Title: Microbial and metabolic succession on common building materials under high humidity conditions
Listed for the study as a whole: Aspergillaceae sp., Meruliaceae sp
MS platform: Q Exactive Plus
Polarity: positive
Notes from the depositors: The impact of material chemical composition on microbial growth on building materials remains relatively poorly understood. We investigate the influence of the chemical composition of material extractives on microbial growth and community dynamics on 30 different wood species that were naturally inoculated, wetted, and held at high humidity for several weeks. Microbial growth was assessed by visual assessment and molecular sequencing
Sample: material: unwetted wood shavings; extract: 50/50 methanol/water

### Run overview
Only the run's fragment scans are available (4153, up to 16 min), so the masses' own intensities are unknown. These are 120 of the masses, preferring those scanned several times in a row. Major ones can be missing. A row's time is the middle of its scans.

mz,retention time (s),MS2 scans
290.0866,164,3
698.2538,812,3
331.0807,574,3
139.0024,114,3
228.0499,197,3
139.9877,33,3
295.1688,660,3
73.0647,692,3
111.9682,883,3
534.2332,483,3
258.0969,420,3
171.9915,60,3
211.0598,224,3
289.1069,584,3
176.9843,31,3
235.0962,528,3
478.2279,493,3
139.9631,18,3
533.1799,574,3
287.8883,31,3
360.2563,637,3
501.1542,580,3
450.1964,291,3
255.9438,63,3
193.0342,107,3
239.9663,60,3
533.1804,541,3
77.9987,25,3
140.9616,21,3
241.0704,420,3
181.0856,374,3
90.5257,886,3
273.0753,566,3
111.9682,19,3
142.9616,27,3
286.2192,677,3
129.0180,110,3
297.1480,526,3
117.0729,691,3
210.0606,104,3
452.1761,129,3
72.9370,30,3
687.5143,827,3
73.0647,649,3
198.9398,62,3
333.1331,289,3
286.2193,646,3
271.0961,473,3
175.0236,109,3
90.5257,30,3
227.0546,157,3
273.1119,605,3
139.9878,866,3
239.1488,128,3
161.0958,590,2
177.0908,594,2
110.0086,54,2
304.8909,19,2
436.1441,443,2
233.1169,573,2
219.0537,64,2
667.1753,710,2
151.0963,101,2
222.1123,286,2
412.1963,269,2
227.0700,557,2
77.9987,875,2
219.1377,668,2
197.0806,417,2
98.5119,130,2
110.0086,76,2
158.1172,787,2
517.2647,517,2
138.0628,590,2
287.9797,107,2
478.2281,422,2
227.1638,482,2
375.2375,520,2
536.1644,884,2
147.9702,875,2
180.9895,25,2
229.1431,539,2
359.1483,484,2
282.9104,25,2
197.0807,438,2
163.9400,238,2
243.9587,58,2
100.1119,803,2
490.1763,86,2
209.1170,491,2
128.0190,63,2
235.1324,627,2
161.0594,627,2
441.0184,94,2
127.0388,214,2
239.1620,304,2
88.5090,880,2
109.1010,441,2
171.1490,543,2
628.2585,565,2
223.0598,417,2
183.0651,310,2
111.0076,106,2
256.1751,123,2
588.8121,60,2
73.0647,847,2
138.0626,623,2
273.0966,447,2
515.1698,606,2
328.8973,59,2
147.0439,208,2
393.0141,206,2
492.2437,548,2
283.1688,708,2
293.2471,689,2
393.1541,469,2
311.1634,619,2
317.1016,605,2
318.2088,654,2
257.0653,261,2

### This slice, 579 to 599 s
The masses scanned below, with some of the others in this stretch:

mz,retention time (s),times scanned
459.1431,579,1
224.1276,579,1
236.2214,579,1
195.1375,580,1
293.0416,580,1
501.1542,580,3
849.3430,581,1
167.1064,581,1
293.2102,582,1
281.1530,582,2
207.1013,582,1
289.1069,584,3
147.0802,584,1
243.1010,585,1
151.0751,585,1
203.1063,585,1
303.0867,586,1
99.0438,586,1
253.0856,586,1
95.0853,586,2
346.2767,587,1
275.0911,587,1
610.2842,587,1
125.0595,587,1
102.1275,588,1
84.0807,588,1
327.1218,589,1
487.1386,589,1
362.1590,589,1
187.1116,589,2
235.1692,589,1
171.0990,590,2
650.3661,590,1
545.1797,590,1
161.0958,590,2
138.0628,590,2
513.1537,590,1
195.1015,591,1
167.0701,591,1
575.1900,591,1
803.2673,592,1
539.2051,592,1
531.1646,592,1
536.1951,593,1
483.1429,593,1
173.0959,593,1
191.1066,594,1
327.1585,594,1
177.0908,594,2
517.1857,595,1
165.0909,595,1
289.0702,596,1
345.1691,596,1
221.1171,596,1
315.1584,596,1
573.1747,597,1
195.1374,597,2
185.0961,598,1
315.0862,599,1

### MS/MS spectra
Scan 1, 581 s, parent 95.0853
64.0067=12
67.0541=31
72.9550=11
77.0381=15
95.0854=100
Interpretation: Composition C7H11+; not identified further.

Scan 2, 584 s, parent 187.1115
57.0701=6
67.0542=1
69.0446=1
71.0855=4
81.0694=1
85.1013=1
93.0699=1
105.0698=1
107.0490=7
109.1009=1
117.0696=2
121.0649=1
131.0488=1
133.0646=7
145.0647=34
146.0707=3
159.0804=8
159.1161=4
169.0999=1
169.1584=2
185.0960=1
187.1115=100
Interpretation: Composition C13H15O+; not identified further.
Peaks: 57.0701 C4H9+; 71.0855 C5H11+; 107.0490 C7H7O+ (C6H8 lost); 117.0696 C9H9+ (C4H6O lost); 133.0646 C9H9O+ (C4H6 lost); 145.0647 C10H9O+ (C3H6 lost); 159.0804 C11H11O+ (C2H4 lost); 159.1161 C12H15+ (CO lost); 187.1115 C13H15O+ precursor

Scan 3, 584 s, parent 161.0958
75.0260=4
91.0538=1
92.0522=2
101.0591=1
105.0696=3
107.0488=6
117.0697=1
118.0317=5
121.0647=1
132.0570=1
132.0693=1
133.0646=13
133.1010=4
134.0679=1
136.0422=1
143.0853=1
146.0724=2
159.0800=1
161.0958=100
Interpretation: Composition C11H13O+; not identified further.
Peaks: 91.0538 C7H7+ (C4H6O lost); 105.0696 C8H9+ (C3H4O lost); 107.0488 C7H7O+ (C4H6 lost); 117.0697 C9H9+ (C2H4O lost); 121.0647 C8H9O+ (C3H4 lost); 133.0646 C9H9O+ (C2H4 lost); 133.1010 C10H13+ (CO lost); 143.0853 C11H11+ (H2O lost); 146.0724 C10H10O+•; 161.0958 C11H13O+ precursor

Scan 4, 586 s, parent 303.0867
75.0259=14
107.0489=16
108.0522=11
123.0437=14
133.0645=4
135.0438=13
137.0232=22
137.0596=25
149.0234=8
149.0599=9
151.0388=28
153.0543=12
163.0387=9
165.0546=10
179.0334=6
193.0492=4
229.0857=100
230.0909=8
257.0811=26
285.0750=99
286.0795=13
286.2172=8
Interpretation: C16H15O6+; most likely C16H14O6 as [M+H]+. No structure assigned.
Peaks: 107.0489 C7H7O+; 123.0437 C7H7O2+; 135.0438 C8H7O2+; 137.0232 C7H5O3+; 137.0596 C8H9O2+; 149.0234 C8H5O3+; 149.0599 C9H9O2+; 151.0388 C8H7O3+; 153.0543 C8H9O3+; 163.0387 C9H7O3+; 165.0546 C9H9O3+; 179.0334 C9H7O4+; 193.0492 C10H9O4+; 229.0857 C14H13O3+ (C2H2O3 lost); 257.0811 C15H13O4+ (CH2O2 lost); 285.0750 C16H13O5+ (H2O lost)
Possible structures for C16H14O6 [M+H]+ (probability): 4'-Methoxy-2',3,7-trihydroxyisoflavanone, COc1ccc(C2(O)COc3cc(O)ccc3C2=O)c(O)c1: 19%; COc1ccc(C2C(=O)Oc3cc(O)ccc3C2O)c(O)c1: 5%; not listed: 76%

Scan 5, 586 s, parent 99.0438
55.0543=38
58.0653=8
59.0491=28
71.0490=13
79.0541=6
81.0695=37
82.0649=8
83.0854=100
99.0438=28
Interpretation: Composition C5H7O2+; not identified further. May be an in-source fragment. Some main peaks are unassigned, so the spectrum may be mixed.

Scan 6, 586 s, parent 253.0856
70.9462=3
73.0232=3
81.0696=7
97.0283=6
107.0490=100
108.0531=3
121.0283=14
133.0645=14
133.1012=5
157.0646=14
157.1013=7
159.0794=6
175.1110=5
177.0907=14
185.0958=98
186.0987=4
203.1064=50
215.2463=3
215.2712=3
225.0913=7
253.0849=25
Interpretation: Tentative composition C16H13O3+.
Peaks: 97.0283 C5H5O2+; 107.0490 C7H7O+; 121.0283 C7H5O2+; 133.0645 C9H9O+; 157.0646 C11H9O+ (C5H4O2 lost); 225.0913 C15H13O2+ (CO lost); 253.0849 C16H13O3+ precursor

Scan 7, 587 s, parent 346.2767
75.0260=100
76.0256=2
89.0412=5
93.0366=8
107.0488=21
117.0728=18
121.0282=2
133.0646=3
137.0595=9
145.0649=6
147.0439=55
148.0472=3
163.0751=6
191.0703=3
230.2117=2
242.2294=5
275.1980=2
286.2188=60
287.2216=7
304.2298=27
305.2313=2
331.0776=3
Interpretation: Mass differences fit C3H6 to 304.2298. Formula candidates: C19H40NO2S+ 0.30.

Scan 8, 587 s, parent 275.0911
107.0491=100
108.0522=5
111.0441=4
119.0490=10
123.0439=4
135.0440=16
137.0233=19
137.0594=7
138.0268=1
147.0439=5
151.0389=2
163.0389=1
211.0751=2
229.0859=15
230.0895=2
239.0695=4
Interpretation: Tentatively 4,2',4',alpha-Tetrahydroxydihydrochalcone, O=C(c1ccc(O)cc1O)C(O)Cc1ccc(O)cc1 or a related isomer (C15H14O5, [M+H]+).
Peaks: 107.0491 C7H7O+; 119.0490 C8H7O+; 135.0440 C8H7O2+; 137.0233 C7H5O3+; 137.0594 C8H9O2+; 147.0439 C9H7O2+; 229.0859 C14H13O3+ (CH2O2 lost); 239.0695 C15H11O3+ (2 H2O lost)
Possible structures for C15H14O5 [M+H]+ (probability): 4,2',4',alpha-Tetrahydroxydihydrochalcone, O=C(c1ccc(O)cc1O)C(O)Cc1ccc(O)cc1: 35%; not listed: 65%

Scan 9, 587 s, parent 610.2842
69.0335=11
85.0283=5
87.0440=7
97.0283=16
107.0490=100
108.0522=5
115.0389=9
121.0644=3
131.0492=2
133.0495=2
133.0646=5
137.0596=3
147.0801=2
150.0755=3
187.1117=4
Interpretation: Small ions: 115.0389 C5H7O3+, 107.0490 C7H7O+, 97.0283 C5H5O2+, 87.0440 C4H7O2+, 85.0283 C4H5O2+, 69.0335 C4H5O+. Formula candidates: C30H44NO12+ 0.49.

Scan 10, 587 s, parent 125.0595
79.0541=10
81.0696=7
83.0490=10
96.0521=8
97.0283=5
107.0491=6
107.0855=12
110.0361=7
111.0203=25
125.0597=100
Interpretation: C7H9O2+; most likely C7H8O2 as [M+H]+. No structure assigned.
Peaks: 79.0541 C6H7+ (CH2O2 lost); 81.0696 C6H9+ (CO2 lost); 83.0490 C5H7O+ (C2H2O lost); 97.0283 C5H5O2+ (C2H4 lost); 107.0491 C7H7O+ (H2O lost); 110.0361 C6H6O2+•; 125.0597 C7H9O2+ precursor
Possible structures for C7H8O2 [M+H]+ (probability): 2-Acetyl-5-methylfuran, CC(=O)c1ccc(C)o1: 20%; 8-oxabicyclo[3.2.1]oct-6-en-3-one, O=C1CC2C=CC(C1)O2: 3%; not listed: 77%

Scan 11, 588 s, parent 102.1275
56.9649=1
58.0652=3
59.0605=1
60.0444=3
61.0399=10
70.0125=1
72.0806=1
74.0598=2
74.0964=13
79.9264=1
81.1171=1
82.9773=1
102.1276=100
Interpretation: [M+H]+ of C6H15N; best candidate, uncertain: Triethylamine, CCN(CC)CC. Class: Organonitrogen compounds.
Peaks: 58.0652 C3H8N+ (C3H8 lost); 72.0806 C4H10N+ (C2H6 lost); 74.0964 C4H12N+ (C2H4 lost); 102.1276 C6H16N+ precursor
Possible structures for C6H15N [M+H]+ (probability): Triethylamine, CCN(CC)CC: 69%; hexylamine, CCCCCCN: 4%; not listed: 27%

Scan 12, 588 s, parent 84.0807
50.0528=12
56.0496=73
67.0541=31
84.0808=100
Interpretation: C5H10N+; most likely C5H9N as [M+H]+. No structure assigned.
Peaks: 56.0496 C3H6N+ (C2H4 lost); 67.0541 C5H7+ (NH3 lost); 84.0808 C5H10N+ precursor
Possible structures for C5H9N [M+H]+ (probability): 2-methyl-3-methylideneazetidine, C=C1CNC1C: 10%; 2-Methylbutyronitrile, CCC(C)C#N: 6%; 2-ethylidenecyclopropan-1-amine, CC=C1CC1N: 4%; not listed: 80%

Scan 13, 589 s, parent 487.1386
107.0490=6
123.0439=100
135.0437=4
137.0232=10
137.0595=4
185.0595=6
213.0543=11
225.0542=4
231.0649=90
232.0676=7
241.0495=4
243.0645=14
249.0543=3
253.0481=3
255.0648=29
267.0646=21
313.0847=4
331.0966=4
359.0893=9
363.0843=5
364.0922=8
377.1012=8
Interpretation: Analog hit: a known compound | Oc1ccc(C2Oc3cc(O)ccc3C3C(c4cc(O)cc(O)c4)c4c(O)cc(O)cc4C23)cc1 | [M+H]+ | delta +15.9949 | +O. Likely C28H22O8, observed as [M+H]+. The formula is firmer than the structure.
Peaks: 107.0490 C7H7O+; 123.0439 C7H7O2+; 135.0437 C8H7O2+; 137.0232 C7H5O3+; 185.0595 C12H9O2+; 213.0543 C13H9O3+; 231.0649 C13H11O4+; 243.0645 C14H11O4+; 249.0543 C16H9O3+; 255.0648 C15H11O4+; 267.0646 C16H11O4+; 359.0893 C22H15O5+; 363.0843 C21H15O6+; 377.1012 C22H17O6+

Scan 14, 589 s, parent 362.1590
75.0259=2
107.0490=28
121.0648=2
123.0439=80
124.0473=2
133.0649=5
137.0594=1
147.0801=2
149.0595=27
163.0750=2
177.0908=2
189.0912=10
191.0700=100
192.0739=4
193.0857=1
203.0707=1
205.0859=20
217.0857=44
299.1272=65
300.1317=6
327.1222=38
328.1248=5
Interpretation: C19H24NO6+; most likely C19H20O6 as [M+NH4]+. No structure assigned.
Peaks: 107.0490 C7H7O+; 123.0439 C7H7O2+; 133.0649 C9H9O+; 149.0595 C9H9O2+; 189.0912 C12H13O2+; 191.0700 C11H11O3+; 205.0859 C12H13O3+; 217.0857 C13H13O3+; 299.1272 C18H19O4+ (CH5NO2 lost); 327.1222 C19H19O5+ (H2O + NH3 lost)

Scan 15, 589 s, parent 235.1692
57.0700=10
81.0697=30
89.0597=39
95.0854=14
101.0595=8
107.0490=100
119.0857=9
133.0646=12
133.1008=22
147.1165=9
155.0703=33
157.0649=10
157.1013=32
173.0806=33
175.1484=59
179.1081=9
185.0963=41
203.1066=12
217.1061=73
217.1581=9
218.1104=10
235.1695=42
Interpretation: Composition C15H23O2+; not identified further.
Peaks: 57.0700 C4H9+; 81.0697 C6H9+; 95.0854 C7H11+; 101.0595 C5H9O2+; 107.0490 C7H7O+; 119.0857 C9H11+; 133.0646 C9H9O+; 133.1008 C10H13+; 147.1165 C11H15+ (C4H8O2 lost); 157.1013 C12H13+; 175.1484 C13H19+ (C2H4O2 lost); 217.1581 C15H21O+ (H2O lost); 235.1695 C15H23O2+ precursor

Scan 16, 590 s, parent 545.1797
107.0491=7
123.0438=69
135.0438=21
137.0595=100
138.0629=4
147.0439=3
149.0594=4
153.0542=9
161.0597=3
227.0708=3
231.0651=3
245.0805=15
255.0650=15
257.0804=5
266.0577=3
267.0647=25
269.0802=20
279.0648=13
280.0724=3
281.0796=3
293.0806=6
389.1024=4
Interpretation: Tentative composition C31H29O9+.
Peaks: 107.0491 C7H7O+; 123.0438 C7H7O2+; 135.0438 C8H7O2+; 137.0595 C8H9O2+; 153.0542 C8H9O3+; 245.0805 C14H13O4+; 255.0650 C15H11O4+; 257.0804 C15H13O4+; 267.0647 C16H11O4+; 269.0802 C16H13O4+; 279.0648 C17H11O4+; 293.0806 C18H13O4+; 389.1024 C23H17O6+

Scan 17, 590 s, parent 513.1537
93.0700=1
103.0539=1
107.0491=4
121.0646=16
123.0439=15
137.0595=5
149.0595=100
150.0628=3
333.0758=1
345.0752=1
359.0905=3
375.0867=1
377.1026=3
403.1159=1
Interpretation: C30H25O8+; most likely C30H24O8 as [M+H]+. No structure assigned. This scan alone may not settle the call.
Peaks: 121.0646 C8H9O+; 123.0439 C7H7O2+; 137.0595 C8H9O2+; 149.0595 C9H9O2+

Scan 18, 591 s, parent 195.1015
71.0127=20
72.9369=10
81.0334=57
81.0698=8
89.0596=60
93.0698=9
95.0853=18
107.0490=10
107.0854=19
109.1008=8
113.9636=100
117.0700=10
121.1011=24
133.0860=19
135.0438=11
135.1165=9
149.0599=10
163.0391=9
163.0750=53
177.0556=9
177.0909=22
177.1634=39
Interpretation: C11H15O3+; most likely C11H14O3 as [M+H]+. No structure assigned.
Peaks: 71.0127 C3H3O2+; 81.0334 C5H5O+; 81.0698 C6H9+; 93.0698 C7H9+; 95.0853 C7H11+; 107.0490 C7H7O+ (C4H8O2 lost); 107.0854 C8H11+ (C3H4O3 lost); 109.1008 C8H13+ (C3H2O3 lost); 117.0700 C9H9+ (C2H6O3 lost); 121.1011 C9H13+ (C2H2O3 lost); 135.0438 C8H7O2+ (C3H8O lost); 149.0599 C9H9O2+ (C2H6O lost); 163.0750 C10H11O2+ (CH4O lost); 177.0909 C11H13O2+ (H2O lost)

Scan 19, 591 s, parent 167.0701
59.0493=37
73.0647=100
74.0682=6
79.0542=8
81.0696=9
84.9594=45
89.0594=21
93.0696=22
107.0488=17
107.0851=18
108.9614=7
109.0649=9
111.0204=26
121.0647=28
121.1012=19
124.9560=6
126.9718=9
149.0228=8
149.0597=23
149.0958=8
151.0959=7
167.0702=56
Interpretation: C9H11O3+; most likely C9H10O3 as [M+H]+. No structure assigned.

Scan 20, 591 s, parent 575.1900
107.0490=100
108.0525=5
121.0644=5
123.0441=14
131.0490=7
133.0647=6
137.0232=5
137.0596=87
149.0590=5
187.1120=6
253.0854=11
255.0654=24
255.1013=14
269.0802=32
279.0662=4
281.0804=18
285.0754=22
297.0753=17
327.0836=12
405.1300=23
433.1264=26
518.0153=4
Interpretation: Small ions: 123.0441 C7H7O2+, 107.0490 C7H7O+.

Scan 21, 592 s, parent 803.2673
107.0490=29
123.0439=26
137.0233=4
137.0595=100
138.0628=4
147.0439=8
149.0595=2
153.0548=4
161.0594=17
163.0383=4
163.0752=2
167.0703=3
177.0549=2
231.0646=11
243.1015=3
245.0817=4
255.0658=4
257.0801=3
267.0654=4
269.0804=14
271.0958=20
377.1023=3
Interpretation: Small ions: 123.0439 C7H7O2+, 107.0490 C7H7O+.

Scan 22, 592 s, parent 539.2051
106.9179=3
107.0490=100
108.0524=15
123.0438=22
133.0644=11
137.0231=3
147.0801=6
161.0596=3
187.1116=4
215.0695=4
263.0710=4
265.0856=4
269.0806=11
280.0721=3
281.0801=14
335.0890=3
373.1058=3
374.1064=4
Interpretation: Small ions: 123.0438 C7H7O2+, 107.0490 C7H7O+. Formula candidates: C25H35N2O9S+ 0.08.

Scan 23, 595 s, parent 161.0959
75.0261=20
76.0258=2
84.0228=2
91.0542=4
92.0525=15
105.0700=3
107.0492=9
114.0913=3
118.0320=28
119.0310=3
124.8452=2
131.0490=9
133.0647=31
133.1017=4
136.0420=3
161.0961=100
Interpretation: Composition C11H13O+; not identified further.

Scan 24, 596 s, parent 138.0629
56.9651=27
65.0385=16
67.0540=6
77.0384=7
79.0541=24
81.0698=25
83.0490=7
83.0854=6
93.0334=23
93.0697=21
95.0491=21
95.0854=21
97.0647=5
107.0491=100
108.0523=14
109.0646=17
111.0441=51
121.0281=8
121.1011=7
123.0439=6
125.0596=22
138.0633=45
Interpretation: Composition C8H9O2+; not identified further. The selected precursor is its M+1 isotope peak.

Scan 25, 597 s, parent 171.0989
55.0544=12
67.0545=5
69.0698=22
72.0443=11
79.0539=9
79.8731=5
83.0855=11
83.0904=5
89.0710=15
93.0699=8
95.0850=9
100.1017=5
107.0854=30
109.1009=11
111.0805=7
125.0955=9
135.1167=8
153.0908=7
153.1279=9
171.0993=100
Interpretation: Composition C7H16NaO3+; not identified further. Another ion of the same compound would help confirm this.

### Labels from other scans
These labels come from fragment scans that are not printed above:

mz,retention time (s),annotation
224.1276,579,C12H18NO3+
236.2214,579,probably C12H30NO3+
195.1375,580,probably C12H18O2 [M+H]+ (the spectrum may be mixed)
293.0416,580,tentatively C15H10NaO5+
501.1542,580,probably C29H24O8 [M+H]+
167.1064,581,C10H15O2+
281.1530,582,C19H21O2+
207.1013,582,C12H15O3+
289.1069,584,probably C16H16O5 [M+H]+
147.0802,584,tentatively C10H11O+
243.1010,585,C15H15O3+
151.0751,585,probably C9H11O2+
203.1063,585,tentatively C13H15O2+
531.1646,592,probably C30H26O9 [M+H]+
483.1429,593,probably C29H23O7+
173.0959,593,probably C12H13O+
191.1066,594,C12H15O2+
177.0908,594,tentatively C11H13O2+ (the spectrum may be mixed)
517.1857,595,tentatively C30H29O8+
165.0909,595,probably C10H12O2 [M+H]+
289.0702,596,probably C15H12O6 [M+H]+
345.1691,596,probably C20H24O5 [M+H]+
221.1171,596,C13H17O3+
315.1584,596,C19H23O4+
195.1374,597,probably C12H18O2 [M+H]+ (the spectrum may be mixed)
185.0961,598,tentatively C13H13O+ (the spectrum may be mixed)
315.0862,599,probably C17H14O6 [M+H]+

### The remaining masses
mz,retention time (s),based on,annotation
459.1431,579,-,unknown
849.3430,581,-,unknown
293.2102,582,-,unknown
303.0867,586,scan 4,probably C16H14O6 [M+H]+
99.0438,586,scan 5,probably C5H7O2+ (the spectrum may be mixed)
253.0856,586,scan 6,tentatively C16H13O3+
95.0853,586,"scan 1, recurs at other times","probably C7H11+ (perhaps background, or a peak's tail)"
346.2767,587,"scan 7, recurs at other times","unknown (perhaps background, or a peak's tail)"
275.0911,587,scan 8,"tentatively 4,2',4',alpha-Tetrahydroxydihydrochalcone or an isomer, C15H14O5 [M+H]+"
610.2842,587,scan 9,unknown
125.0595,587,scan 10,probably C7H8O2 [M+H]+
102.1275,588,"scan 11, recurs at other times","tentatively Triethylamine, C6H15N [M+H]+, usually a lab contaminant (perhaps background, or a peak's tail)"
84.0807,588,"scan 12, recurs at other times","probably C5H9N [M+H]+ (perhaps background, or a peak's tail)"
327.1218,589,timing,probably [M+H-H2O]+ of the molecule that gives 362.1590 (C19H20O6)
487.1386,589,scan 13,probably C28H22O8 [M+H]+
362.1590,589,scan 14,probably C19H20O6 [M+NH4]+
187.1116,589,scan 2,C13H15O+
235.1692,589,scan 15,C15H23O2+
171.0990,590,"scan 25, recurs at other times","probably C7H16NaO3+ (perhaps background, or a peak's tail)"
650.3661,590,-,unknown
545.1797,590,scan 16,tentatively C31H29O9+
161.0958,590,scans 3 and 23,C11H13O+
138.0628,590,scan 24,perhaps an isotope peak of C8H9O2+
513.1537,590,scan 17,probably C30H24O8 [M+H]+
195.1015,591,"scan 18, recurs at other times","probably C11H14O3 [M+H]+ (perhaps background, or a peak's tail)"
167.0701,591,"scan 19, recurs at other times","probably C9H10O3 [M+H]+ (perhaps background, or a peak's tail)"
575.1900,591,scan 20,unknown
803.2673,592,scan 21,unknown
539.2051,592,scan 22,unknown
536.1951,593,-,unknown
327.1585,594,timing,probably [M+H-H2O]+ of the molecule that gives 345.1691 (C20H24O5)
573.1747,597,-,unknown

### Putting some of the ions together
- At 589 s, 2 masses probably come from one molecule, C19H20O6: 362.1590 [M+NH4]+ and 327.1218 [M+H-H2O]+.
- At 596 s, 2 masses probably come from one molecule, C20H24O5: 345.1691 [M+H]+ and 327.1585 [M+H-H2O]+.